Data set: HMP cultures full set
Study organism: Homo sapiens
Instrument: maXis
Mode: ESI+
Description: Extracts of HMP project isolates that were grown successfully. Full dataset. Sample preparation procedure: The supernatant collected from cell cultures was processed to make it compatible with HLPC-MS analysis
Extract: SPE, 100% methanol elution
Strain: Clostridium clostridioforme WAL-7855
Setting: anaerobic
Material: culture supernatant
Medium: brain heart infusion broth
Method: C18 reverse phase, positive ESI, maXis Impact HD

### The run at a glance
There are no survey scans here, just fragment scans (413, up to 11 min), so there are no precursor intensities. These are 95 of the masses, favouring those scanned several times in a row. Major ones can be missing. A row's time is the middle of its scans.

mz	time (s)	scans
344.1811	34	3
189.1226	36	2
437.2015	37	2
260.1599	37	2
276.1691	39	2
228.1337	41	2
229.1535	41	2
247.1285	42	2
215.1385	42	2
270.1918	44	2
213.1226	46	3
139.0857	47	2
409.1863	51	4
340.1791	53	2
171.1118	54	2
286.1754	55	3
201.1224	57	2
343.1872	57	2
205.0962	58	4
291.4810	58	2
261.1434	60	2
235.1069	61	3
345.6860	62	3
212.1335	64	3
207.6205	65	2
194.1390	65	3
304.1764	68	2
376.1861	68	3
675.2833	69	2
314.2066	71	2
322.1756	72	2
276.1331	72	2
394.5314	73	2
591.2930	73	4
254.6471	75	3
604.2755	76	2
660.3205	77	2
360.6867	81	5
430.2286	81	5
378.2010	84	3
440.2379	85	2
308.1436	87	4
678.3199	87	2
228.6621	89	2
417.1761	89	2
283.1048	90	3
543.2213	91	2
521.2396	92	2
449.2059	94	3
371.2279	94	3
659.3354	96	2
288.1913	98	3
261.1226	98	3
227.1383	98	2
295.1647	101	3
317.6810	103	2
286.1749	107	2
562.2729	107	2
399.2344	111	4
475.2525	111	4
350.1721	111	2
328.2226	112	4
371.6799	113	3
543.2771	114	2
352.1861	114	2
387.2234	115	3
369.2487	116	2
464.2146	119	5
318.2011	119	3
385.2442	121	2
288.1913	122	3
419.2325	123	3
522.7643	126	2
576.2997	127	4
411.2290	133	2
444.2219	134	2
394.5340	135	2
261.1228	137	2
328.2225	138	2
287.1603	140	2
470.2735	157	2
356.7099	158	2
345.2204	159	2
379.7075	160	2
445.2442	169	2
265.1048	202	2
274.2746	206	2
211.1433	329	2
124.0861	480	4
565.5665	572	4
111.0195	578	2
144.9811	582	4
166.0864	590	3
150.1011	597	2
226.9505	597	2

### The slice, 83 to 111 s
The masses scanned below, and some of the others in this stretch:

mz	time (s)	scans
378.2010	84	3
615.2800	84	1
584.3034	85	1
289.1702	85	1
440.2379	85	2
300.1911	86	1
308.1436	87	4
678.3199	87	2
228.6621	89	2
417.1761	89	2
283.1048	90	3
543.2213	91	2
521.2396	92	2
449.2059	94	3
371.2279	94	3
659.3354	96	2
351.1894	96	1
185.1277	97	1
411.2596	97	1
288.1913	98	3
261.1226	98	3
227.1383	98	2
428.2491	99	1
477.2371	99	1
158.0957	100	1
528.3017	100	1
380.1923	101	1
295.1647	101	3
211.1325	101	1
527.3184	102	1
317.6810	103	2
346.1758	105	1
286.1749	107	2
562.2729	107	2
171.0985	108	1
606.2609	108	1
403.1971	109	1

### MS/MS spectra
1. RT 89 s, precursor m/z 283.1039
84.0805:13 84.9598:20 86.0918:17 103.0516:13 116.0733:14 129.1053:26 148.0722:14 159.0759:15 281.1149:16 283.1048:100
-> Ion formula C14H16N2NaO3+; adduct and structure open. This ion alone may not settle the call. Some main peaks are unassigned, so the spectrum may be mixed.

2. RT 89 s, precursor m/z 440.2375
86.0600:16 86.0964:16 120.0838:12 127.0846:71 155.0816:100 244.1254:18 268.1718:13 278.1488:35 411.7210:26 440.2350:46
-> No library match. Formula: undetermined. Small ions: 86.0964 C5H12N+, 86.0600 C4H8NO+. Possible markers: 86.0964 (leucine or isoleucine immonium).

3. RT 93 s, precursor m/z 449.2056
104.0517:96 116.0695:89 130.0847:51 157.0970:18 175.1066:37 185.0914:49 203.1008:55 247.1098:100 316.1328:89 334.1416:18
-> [M+H]+ of C18H32N4O7S; probably CSCCC(NC(=O)C(NC(=O)C(N)C(C)O)C(C)O)C(=O)N1CCCC1C(=O)O or a near isomer. Estimated probability 0.78. Class: Carboxylic acids and derivatives.
Fragment ions: 104.0517 C4H10NS+ | 116.0695 C5H10NO2+ | 157.0970 C7H13N2O2+ | 175.1066 C7H15N2O3+ | 185.0914 C8H13N2O3+ | 203.1008 C8H15N2O4+ | 247.1098 C10H19N2O3S+ | 316.1328 C13H22N3O4S+ loss of C5H11NO3 | 334.1416 C13H24N3O5S+ loss of C5H9NO2

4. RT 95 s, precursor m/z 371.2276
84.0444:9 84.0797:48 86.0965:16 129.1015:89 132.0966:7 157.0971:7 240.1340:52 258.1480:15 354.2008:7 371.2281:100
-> Tentative composition C17H31N4O5+. A better scan would help confirm this. Estimated probability 0.85.
Fragment ions: 84.0444 C4H6NO+ | 84.0797 C5H10N+ | 86.0965 C5H12N+ | 157.0971 C7H13N2O2+ | 240.1340 C11H18N3O3+ loss of C6H13NO2 | 258.1480 C16H20NO2+ | 354.2008 C17H28N3O5+ loss of NH3 | 371.2281 precursor

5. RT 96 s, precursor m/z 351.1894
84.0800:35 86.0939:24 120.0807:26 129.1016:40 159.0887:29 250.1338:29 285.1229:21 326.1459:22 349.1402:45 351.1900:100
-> Tentative composition C16H28N2NaO5+. This ion alone may not settle the call.

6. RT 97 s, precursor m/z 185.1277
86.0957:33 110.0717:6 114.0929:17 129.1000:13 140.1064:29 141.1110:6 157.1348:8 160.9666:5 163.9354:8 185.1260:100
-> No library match. Formula: undetermined. Neutral losses: CH3NO to 140.1064. Small ions: 86.0957 C5H12N+. Possible markers: 86.0957 (leucine or isoleucine immonium).

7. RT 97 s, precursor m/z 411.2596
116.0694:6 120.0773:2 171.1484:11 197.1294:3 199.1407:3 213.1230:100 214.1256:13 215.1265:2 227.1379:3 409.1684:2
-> [M+H]+ of C20H34N4O5; probably CC(C)C(N)C(=O)NC(C(=O)N1CCCC1C(=O)N1CCCC1C(=O)O)C(C)C or a near isomer. Estimated probability 0.76. Class: Polypeptides.
Fragment ions: 116.0694 C5H10NO2+ | 171.1484 C9H19N2O+ | 213.1230 C10H17N2O3+ loss of C10H18N2O2

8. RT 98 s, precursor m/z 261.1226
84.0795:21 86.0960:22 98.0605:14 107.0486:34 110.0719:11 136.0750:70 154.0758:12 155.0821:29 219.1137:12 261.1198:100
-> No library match. Formula candidates: C14H17N2O3+, score 0.72. Under C14H17N2O3+: peaks explained: 219.1137 C12H15N2O2+, 155.0821 C7H11N2O2+, 136.0750 C8H10NO+, 107.0486 C7H7O+, 98.0605 C5H8NO+, 86.0960 C5H12N+, 84.0795 C5H10N+.

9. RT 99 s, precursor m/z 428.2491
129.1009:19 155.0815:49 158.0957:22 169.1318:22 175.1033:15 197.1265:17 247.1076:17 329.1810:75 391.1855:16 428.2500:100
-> [M+H]+ of C19H33N5O6; probably CC(C)C(N)C(=O)N1CCCC1C(=O)NCC(=O)NC(C(=O)NCC(=O)O)C(C)C or a near isomer. Estimated probability 0.71.
Fragment ions: 155.0815 C7H11N2O2+ | 158.0957 C11H12N+ | 329.1810 C14H25N4O5+ loss of C5H9NO | 428.2500 precursor

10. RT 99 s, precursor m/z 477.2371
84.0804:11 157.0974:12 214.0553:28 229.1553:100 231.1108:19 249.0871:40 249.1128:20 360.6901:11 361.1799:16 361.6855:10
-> C20H37N4O7S+; most likely C20H36N4O7S as [M+H]+. No structure assigned. A better scan would help confirm this. Estimated probability 0.86.
Fragment ions: 84.0804 C5H10N+ | 157.0974 C7H13N2O2+ | 229.1553 C11H21N2O3+ | 231.1108 C13H15N2O2+ | 249.0871 C12H13N2O4+ | 361.1799 C16H29N2O5S+ loss of C4H8N2O2
Possible structures for C20H36N4O7S [M+H]+ (probability): CCC(C)C(NC(=O)C1CCCN1C(=O)C(CCS(C)=O)NC(=O)C(N)C(C)O)C(=O)O (in silico) 7% | CC(C)CC(NC(=O)C1CCCN1C(=O)C(CCS(C)=O)NC(=O)C(N)C(C)O)C(=O)O (in silico) 3% | not listed 90%

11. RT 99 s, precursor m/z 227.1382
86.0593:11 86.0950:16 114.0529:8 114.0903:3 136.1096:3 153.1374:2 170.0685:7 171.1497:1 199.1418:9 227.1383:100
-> C11H19N2O3+; most likely C11H18N2O3 as [M+H]+. No structure assigned. Estimated probability 0.97.
Fragment ions: 86.0593 C4H8NO+ loss of C7H11NO2 | 86.0950 C5H12N+ loss of C6H7NO3 | 114.0903 C6H12NO+ loss of C5H7NO2 | 153.1374 C9H17N2+ loss of C2H2O3 | 170.0685 C7H10N2O3+• | 171.1497 C9H19N2O+ loss of C2O2 | 227.1383 precursor
Possible structures for C11H18N2O3 [M+H]+ (probability): CCC(C)C1NC(=O)C2CC(O)CN2C1=O 8% | cyclo(L-Leu-L-4-Hyp), CC(C)CC1NC(=O)C2CC(O)CN2C1=O 6% | not listed 86%

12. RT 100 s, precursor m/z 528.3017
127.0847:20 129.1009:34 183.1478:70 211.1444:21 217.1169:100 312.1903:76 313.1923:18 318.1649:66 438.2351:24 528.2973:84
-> C24H42N5O8+; most likely C24H41N5O8 as [M+H]+. No structure assigned. A better scan would help confirm this. Estimated probability 0.80.
Fragment ions: 183.1478 C10H19N2O+ | 211.1444 C11H19N2O2+ | 217.1169 C9H17N2O4+ | 312.1903 C15H26N3O4+ | 318.1649 C13H24N3O6+ | 438.2351 C20H32N5O6+ loss of C4H10O2 | 528.2973 precursor

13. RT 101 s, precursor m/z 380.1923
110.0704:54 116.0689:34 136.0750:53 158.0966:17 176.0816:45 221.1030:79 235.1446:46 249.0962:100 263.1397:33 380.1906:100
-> C17H26N5O5+; most likely C17H25N5O5 as [M+H]+. No structure assigned. Estimated probability 0.72. Class: Polypeptides.
Fragment ions: 110.0704 C5H8N3+ | 136.0750 C8H10NO+ | 158.0966 C11H12N+ | 176.0816 C9H10N3O+ | 221.1030 C10H13N4O2+ loss of C7H13NO3 | 235.1446 C13H19N2O2+ loss of C4H7N3O3 | 249.0962 C11H13N4O3+ loss of C6H13NO2 | 263.1397 C14H19N2O3+ loss of C3H7N3O2 | 380.1906 precursor

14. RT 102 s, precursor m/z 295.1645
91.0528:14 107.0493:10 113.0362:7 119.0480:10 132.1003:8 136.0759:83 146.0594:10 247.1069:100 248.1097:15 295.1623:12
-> [M+H]+ of C15H22N2O4; probably H-Tyr-Leu-OH, CC(C)CC(NC(=O)C(N)Cc1ccc(O)cc1)C(=O)O or a near isomer. Estimated probability 0.83.
Fragment ions: 91.0528 C7H7+ | 107.0493 C7H7O+ loss of C8H16N2O3 | 119.0480 C8H7O+ loss of C7H16N2O3 | 132.1003 C6H14NO2+ loss of C9H9NO2 | 136.0759 C8H10NO+ loss of C7H13NO3 | 146.0594 C9H8NO+ loss of C6H15NO3 | 247.1069 C13H15N2O3+ | 295.1623 precursor

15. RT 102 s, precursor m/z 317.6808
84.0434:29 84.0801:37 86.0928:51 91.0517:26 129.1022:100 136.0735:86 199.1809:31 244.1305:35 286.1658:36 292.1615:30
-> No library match. Formula: undetermined. Small ions: 84.0801 C5H10N+. Possible markers: 84.0801 (lysine or pipecolate immonium).

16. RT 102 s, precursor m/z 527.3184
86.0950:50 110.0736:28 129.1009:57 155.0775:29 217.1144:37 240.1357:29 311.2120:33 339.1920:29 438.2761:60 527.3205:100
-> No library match. Formula: undetermined. Small ions: 86.0950 C5H12N+. Possible markers: 86.0950 (leucine or isoleucine immonium).

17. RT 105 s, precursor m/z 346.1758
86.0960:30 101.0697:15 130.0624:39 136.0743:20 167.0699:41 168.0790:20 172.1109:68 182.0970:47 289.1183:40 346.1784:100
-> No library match. Formula candidates: C18H24N3O4+, score 0.78. If right, neutral C18H23N3O4, [M+H]+. Under C18H24N3O4+: peaks explained: 289.1183 C15H17N2O4+, 182.0970 C13H12N+, 172.1109 C12H14N+, 168.0790 C12H10N+, 167.0699 C9H11O3+, 136.0743 C8H10NO+, 101.0697 C4H9N2O+, 86.0960 C5H12N+.

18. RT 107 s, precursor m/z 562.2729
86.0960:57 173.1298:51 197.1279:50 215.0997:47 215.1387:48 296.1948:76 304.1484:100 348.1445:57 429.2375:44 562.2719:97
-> C23H40N5O11+; most likely C23H39N5O11 as [M+H]+. No structure assigned. Estimated probability 0.88.
Fragment ions: 86.0960 C5H12N+ | 197.1279 C10H17N2O2+ | 215.0997 C7H13N5O3+• | 215.1387 C10H19N2O3+ | 296.1948 C15H26N3O3+ | 304.1484 C12H22N3O6+ | 562.2719 precursor

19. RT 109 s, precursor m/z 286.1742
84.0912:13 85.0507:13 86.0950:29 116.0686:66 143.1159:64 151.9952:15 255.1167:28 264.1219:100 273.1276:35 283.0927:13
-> Tentative composition C13H24N3O4+. A better scan would help confirm this. Some main peaks are unassigned, so the spectrum may be mixed.

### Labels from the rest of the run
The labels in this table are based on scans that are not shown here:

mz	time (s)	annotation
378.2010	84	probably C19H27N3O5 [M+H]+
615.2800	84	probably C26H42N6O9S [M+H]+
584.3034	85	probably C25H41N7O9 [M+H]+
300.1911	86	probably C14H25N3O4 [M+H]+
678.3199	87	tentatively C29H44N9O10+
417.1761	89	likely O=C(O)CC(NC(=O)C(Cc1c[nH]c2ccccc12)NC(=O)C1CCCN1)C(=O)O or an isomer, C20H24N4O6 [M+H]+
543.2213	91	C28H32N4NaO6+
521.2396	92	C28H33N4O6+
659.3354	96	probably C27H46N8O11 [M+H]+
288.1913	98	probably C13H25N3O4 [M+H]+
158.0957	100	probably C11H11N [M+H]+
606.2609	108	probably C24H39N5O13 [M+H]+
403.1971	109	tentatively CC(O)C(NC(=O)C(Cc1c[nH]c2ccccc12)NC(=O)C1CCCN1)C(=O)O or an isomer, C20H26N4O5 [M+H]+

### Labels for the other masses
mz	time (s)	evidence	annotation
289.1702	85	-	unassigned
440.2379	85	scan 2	unassigned
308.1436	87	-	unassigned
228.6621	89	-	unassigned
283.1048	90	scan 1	probably C14H16N2NaO3+ (the spectrum may be mixed)
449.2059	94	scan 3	likely CSCCC(NC(=O)C(NC(=O)C(N)C(C)O)C(C)O)C(=O)N1CCCC1C(=O)O or an isomer, C18H32N4O7S [M+H]+
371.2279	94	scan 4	tentatively C17H31N4O5+
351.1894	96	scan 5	tentatively C16H28N2NaO5+
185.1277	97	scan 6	unassigned
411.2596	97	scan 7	likely CC(C)C(N)C(=O)NC(C(=O)N1CCCC1C(=O)N1CCCC1C(=O)O)C(C)C or an isomer, C20H34N4O5 [M+H]+
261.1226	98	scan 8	unassigned
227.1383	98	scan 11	probably C11H18N2O3 [M+H]+
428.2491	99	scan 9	likely CC(C)C(N)C(=O)N1CCCC1C(=O)NCC(=O)NC(C(=O)NCC(=O)O)C(C)C or an isomer, C19H33N5O6 [M+H]+
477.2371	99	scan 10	probably C20H36N4O7S [M+H]+
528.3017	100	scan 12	probably C24H41N5O8 [M+H]+
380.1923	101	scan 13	probably C17H25N5O5 [M+H]+
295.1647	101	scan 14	likely H-Tyr-Leu-OH or an isomer, C15H22N2O4 [M+H]+
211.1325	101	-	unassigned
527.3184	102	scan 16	unassigned
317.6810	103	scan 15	unassigned
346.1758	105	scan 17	unassigned
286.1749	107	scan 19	tentatively C13H24N3O4+ (the spectrum may be mixed)
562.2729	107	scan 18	probably C23H39N5O11 [M+H]+
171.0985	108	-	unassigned